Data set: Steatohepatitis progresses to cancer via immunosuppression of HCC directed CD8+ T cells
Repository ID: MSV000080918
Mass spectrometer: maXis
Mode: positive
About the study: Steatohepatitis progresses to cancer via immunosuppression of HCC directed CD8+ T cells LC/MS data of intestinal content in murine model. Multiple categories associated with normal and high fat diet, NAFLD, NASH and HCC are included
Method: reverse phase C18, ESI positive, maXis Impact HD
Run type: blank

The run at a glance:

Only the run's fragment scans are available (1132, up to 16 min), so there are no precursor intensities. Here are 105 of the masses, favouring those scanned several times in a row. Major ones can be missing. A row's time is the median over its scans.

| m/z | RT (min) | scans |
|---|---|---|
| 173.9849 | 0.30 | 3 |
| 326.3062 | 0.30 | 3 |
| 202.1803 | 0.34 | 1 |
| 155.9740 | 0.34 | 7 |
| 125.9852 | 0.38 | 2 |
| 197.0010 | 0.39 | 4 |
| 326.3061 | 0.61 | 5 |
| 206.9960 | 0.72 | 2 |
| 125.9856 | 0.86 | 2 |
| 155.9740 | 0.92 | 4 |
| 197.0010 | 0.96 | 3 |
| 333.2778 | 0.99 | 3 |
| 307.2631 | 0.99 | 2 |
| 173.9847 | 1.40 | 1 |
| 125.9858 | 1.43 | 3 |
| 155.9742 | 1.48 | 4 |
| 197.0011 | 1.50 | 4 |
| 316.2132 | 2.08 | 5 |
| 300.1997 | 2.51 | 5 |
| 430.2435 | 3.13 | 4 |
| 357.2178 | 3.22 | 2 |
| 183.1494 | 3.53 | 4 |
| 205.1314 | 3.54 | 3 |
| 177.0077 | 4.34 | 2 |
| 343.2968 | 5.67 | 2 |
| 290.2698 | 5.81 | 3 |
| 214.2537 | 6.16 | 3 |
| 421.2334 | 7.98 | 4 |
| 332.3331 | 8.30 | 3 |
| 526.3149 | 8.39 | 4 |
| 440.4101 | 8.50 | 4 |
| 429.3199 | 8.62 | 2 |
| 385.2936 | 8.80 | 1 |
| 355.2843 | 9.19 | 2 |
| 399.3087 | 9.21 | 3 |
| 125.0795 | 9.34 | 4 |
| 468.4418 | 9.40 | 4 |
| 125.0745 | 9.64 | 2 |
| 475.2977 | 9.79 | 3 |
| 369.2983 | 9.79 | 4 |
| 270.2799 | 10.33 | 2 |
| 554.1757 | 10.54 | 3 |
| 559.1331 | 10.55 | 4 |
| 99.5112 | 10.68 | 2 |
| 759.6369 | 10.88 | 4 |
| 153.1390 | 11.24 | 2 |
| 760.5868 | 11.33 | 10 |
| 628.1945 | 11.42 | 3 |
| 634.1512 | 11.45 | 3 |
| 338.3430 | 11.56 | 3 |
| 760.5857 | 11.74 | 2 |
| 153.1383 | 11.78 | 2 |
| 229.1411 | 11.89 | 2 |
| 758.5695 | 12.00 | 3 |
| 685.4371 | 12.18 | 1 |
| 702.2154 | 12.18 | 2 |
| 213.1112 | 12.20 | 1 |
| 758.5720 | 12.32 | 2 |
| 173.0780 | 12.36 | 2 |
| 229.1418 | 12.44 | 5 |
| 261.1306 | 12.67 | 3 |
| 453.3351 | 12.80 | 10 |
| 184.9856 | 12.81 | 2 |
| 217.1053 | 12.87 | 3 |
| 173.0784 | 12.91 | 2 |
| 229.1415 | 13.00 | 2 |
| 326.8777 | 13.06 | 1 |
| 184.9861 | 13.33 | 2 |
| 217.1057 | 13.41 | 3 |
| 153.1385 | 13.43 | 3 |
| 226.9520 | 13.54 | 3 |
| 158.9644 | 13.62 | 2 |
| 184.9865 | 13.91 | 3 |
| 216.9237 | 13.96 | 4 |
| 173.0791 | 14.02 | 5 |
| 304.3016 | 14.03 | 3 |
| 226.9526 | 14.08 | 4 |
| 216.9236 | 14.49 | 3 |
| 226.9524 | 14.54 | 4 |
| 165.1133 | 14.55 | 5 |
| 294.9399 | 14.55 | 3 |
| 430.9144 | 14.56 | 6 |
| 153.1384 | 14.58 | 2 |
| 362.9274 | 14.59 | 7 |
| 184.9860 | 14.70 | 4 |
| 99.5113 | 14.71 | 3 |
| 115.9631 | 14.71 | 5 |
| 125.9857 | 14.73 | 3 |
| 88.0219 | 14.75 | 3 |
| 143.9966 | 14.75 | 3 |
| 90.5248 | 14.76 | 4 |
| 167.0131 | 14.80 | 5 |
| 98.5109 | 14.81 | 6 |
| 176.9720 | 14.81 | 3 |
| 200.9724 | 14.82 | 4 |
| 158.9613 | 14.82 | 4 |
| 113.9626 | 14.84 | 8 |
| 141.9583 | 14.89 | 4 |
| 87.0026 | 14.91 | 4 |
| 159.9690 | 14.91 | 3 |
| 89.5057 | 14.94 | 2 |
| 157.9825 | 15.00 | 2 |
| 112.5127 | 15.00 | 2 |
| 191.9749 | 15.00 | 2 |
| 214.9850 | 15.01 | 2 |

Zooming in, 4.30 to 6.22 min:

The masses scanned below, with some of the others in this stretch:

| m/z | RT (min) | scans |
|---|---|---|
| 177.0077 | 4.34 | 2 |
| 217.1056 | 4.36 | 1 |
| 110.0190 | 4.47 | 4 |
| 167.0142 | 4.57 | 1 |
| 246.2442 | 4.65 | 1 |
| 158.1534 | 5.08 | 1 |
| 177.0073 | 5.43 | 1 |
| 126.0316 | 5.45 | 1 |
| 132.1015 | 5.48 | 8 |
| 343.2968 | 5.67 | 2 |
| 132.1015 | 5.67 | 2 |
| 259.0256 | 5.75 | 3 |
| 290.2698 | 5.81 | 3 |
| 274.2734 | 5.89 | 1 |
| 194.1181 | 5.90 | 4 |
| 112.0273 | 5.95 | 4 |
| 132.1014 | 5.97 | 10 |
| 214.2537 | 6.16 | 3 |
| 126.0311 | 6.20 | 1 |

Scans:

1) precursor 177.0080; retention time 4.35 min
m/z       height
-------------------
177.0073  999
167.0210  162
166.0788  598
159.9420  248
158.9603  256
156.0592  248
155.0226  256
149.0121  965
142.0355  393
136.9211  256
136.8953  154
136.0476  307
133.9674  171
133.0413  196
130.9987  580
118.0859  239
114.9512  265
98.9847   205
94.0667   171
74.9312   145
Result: Neutral losses: CO to 149.0121. Formula: undetermined. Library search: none.

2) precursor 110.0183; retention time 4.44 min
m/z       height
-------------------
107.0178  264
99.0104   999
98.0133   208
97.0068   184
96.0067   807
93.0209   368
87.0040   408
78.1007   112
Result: Reads as inorganic or metal-containing ion. This scan alone may not settle the call. (p = 0.80)

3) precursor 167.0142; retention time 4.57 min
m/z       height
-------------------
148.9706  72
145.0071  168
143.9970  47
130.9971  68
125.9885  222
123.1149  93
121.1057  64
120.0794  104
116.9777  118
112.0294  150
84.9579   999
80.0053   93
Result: Reads as inorganic or metal-containing ion. This scan alone may not settle the call. (p = 0.62)

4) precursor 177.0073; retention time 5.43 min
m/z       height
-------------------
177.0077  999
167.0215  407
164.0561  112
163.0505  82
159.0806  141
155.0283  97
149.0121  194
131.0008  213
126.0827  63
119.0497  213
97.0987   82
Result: Neutral losses: CO to 149.0121, CH2O2 to 131.0008. Formula: undetermined. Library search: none.

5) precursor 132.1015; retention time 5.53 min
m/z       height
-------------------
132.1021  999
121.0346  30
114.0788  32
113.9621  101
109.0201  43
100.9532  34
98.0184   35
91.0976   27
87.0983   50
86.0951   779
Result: Neutral losses: CH2O2 to 86.0951. C6H14NO2+; most likely C6H13NO2 as [M+H]+. No structure assigned. This scan alone may not settle the call. (p = 0.92).
Ranked candidates for C6H13NO2 [M+H]+:
  0.41 Leucine, CC(C)CC(N)C(=O)O
  0.09 Isoleucine, CCC(C)C(N)C(=O)O
  0.50 something else

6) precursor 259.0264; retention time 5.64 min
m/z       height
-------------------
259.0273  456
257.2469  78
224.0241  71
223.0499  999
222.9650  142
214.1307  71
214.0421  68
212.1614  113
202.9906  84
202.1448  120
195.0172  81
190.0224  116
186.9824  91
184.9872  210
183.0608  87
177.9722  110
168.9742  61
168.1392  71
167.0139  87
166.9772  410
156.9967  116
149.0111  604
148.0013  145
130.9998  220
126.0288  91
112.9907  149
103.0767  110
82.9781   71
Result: Likely iron adduct ion: FeC9H15O5+. This scan alone may not settle the call. (p = 0.78)

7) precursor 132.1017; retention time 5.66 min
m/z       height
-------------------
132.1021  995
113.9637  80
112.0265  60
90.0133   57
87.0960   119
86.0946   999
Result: Ion formula C6H14NO2+; adduct and structure open. This scan alone may not settle the call.

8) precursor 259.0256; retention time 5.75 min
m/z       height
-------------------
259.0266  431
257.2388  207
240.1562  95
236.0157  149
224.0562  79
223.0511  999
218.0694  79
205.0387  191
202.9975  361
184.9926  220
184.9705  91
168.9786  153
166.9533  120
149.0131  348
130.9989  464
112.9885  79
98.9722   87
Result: Likely iron adduct ion: FeC9H15O5+. (p = 0.80)

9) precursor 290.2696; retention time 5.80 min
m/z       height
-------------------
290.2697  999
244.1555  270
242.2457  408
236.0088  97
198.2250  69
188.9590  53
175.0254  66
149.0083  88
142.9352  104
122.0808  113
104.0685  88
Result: Ion formula probably C16H36NO3+. This scan alone may not settle the call.

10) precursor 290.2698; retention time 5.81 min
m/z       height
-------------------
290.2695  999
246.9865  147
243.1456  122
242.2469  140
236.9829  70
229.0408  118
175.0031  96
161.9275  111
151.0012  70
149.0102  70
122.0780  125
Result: Ion formula probably C16H36NO3+. This scan alone may not settle the call.

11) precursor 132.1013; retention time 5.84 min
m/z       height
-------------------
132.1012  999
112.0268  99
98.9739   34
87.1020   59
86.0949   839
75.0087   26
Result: Neutral losses: CH2O2 to 86.0949. [M+H]+ of C6H13NO2; a weak lead is Leucine, CC(C)CC(N)C(=O)O or something close to it. (p = 0.60) Class: Carboxylic acids and derivatives.

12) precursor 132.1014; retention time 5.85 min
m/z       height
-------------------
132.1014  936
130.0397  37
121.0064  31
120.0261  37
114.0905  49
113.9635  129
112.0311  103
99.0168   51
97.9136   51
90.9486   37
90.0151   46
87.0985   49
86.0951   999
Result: Neutral losses: CH2O2 to 86.0951. [M+H]+ of C6H13NO2; a weak lead is Leucine, CC(C)CC(N)C(=O)O or something close to it. This scan alone may not settle the call. (p = 0.57)

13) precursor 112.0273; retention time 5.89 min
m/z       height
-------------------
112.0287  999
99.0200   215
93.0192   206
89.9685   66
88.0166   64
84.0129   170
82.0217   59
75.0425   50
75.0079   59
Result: Formula: undetermined. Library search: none.

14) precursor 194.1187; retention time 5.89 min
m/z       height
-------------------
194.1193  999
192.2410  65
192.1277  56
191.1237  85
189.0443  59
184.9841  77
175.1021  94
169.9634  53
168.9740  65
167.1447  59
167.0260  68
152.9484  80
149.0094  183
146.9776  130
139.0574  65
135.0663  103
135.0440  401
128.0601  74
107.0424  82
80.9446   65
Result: Neutral losses: C3H9N to 135.0440. Ion formula probably C11H16NO2+. This scan alone may not settle the call.

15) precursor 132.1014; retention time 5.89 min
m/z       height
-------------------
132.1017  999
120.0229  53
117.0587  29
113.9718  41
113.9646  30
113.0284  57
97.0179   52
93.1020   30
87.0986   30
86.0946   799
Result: Ion formula C6H14NO2+; adduct and structure open. This scan alone may not settle the call.

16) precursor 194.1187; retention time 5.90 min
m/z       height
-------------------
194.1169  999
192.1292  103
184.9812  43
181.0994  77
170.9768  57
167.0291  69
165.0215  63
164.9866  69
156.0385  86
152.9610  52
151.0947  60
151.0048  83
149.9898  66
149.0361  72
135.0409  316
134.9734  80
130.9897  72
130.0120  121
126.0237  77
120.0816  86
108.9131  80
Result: Ion formula probably C11H16NO2+. This scan alone may not settle the call.

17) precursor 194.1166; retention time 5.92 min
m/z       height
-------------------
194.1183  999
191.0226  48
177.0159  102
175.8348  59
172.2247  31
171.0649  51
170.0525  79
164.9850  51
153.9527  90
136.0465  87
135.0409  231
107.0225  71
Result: Ion formula probably C11H16NO2+. This scan alone may not settle the call.

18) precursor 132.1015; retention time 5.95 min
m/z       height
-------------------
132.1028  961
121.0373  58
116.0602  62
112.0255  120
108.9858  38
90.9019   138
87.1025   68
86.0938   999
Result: Ion formula C6H14NO2+; adduct and structure open. This scan alone may not settle the call.

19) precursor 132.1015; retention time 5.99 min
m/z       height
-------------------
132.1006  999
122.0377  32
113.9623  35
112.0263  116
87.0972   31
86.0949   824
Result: Neutral losses: CH2O2 to 86.0949. C6H14NO2+; most likely C6H13NO2 as [M+H]+. No structure assigned. (p = 0.90). Class: Carboxylic acids and derivatives. This scan alone may not settle the call.
Ranked candidates for C6H13NO2 [M+H]+:
  0.21 Leucine, CC(C)CC(N)C(=O)O
  0.79 something else

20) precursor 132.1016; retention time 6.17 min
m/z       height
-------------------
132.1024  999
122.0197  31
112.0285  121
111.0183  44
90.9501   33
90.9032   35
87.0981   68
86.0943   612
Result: Ion formula C6H14NO2+; adduct and structure open. This scan alone may not settle the call.

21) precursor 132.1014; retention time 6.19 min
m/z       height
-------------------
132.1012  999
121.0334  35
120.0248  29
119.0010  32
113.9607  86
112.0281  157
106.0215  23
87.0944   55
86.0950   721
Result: Neutral losses: CH2O2 to 86.0950. C6H14NO2+; most likely C6H13NO2 as [M+H]+. No structure assigned. (p = 0.92). Class: Carboxylic acids and derivatives. This scan alone may not settle the call.
Ranked candidates for C6H13NO2 [M+H]+:
  0.41 Leucine, CC(C)CC(N)C(=O)O
  0.08 Isoleucine, CCC(C)C(N)C(=O)O
  0.51 something else

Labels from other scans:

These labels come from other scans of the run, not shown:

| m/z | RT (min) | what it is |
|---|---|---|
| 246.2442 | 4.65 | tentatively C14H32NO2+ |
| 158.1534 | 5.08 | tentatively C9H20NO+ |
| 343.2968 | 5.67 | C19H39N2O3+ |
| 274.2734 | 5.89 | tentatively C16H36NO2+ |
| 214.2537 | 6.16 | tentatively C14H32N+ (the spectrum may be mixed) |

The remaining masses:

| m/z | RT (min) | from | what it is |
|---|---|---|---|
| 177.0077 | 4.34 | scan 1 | not assigned |
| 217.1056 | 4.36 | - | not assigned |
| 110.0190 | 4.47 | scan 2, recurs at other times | probably an inorganic or metal-containing ion (perhaps background, or a peak's tail) |
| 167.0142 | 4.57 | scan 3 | probably an inorganic or metal-containing ion |
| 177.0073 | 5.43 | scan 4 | not assigned |
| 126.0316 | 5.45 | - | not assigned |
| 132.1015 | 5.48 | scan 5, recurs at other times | probably C6H13NO2 [M+H]+ (perhaps background, or a peak's tail) |
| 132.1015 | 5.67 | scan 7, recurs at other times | probably C6H14NO2+ (perhaps background, or a peak's tail) |
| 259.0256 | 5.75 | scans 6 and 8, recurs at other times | probably an iron adduct ion (perhaps background, or a peak's tail) |
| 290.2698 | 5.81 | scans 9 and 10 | tentatively C16H36NO3+ |
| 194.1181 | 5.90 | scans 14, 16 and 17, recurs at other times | tentatively C11H16NO2+ (perhaps background, or a peak's tail) |
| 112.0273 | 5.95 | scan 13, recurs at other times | not assigned (perhaps background, or a peak's tail) |
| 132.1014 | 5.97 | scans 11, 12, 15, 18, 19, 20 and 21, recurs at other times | tentatively Leucine or an isomer, C6H13NO2 [M+H]+ (perhaps background, or a peak's tail) |
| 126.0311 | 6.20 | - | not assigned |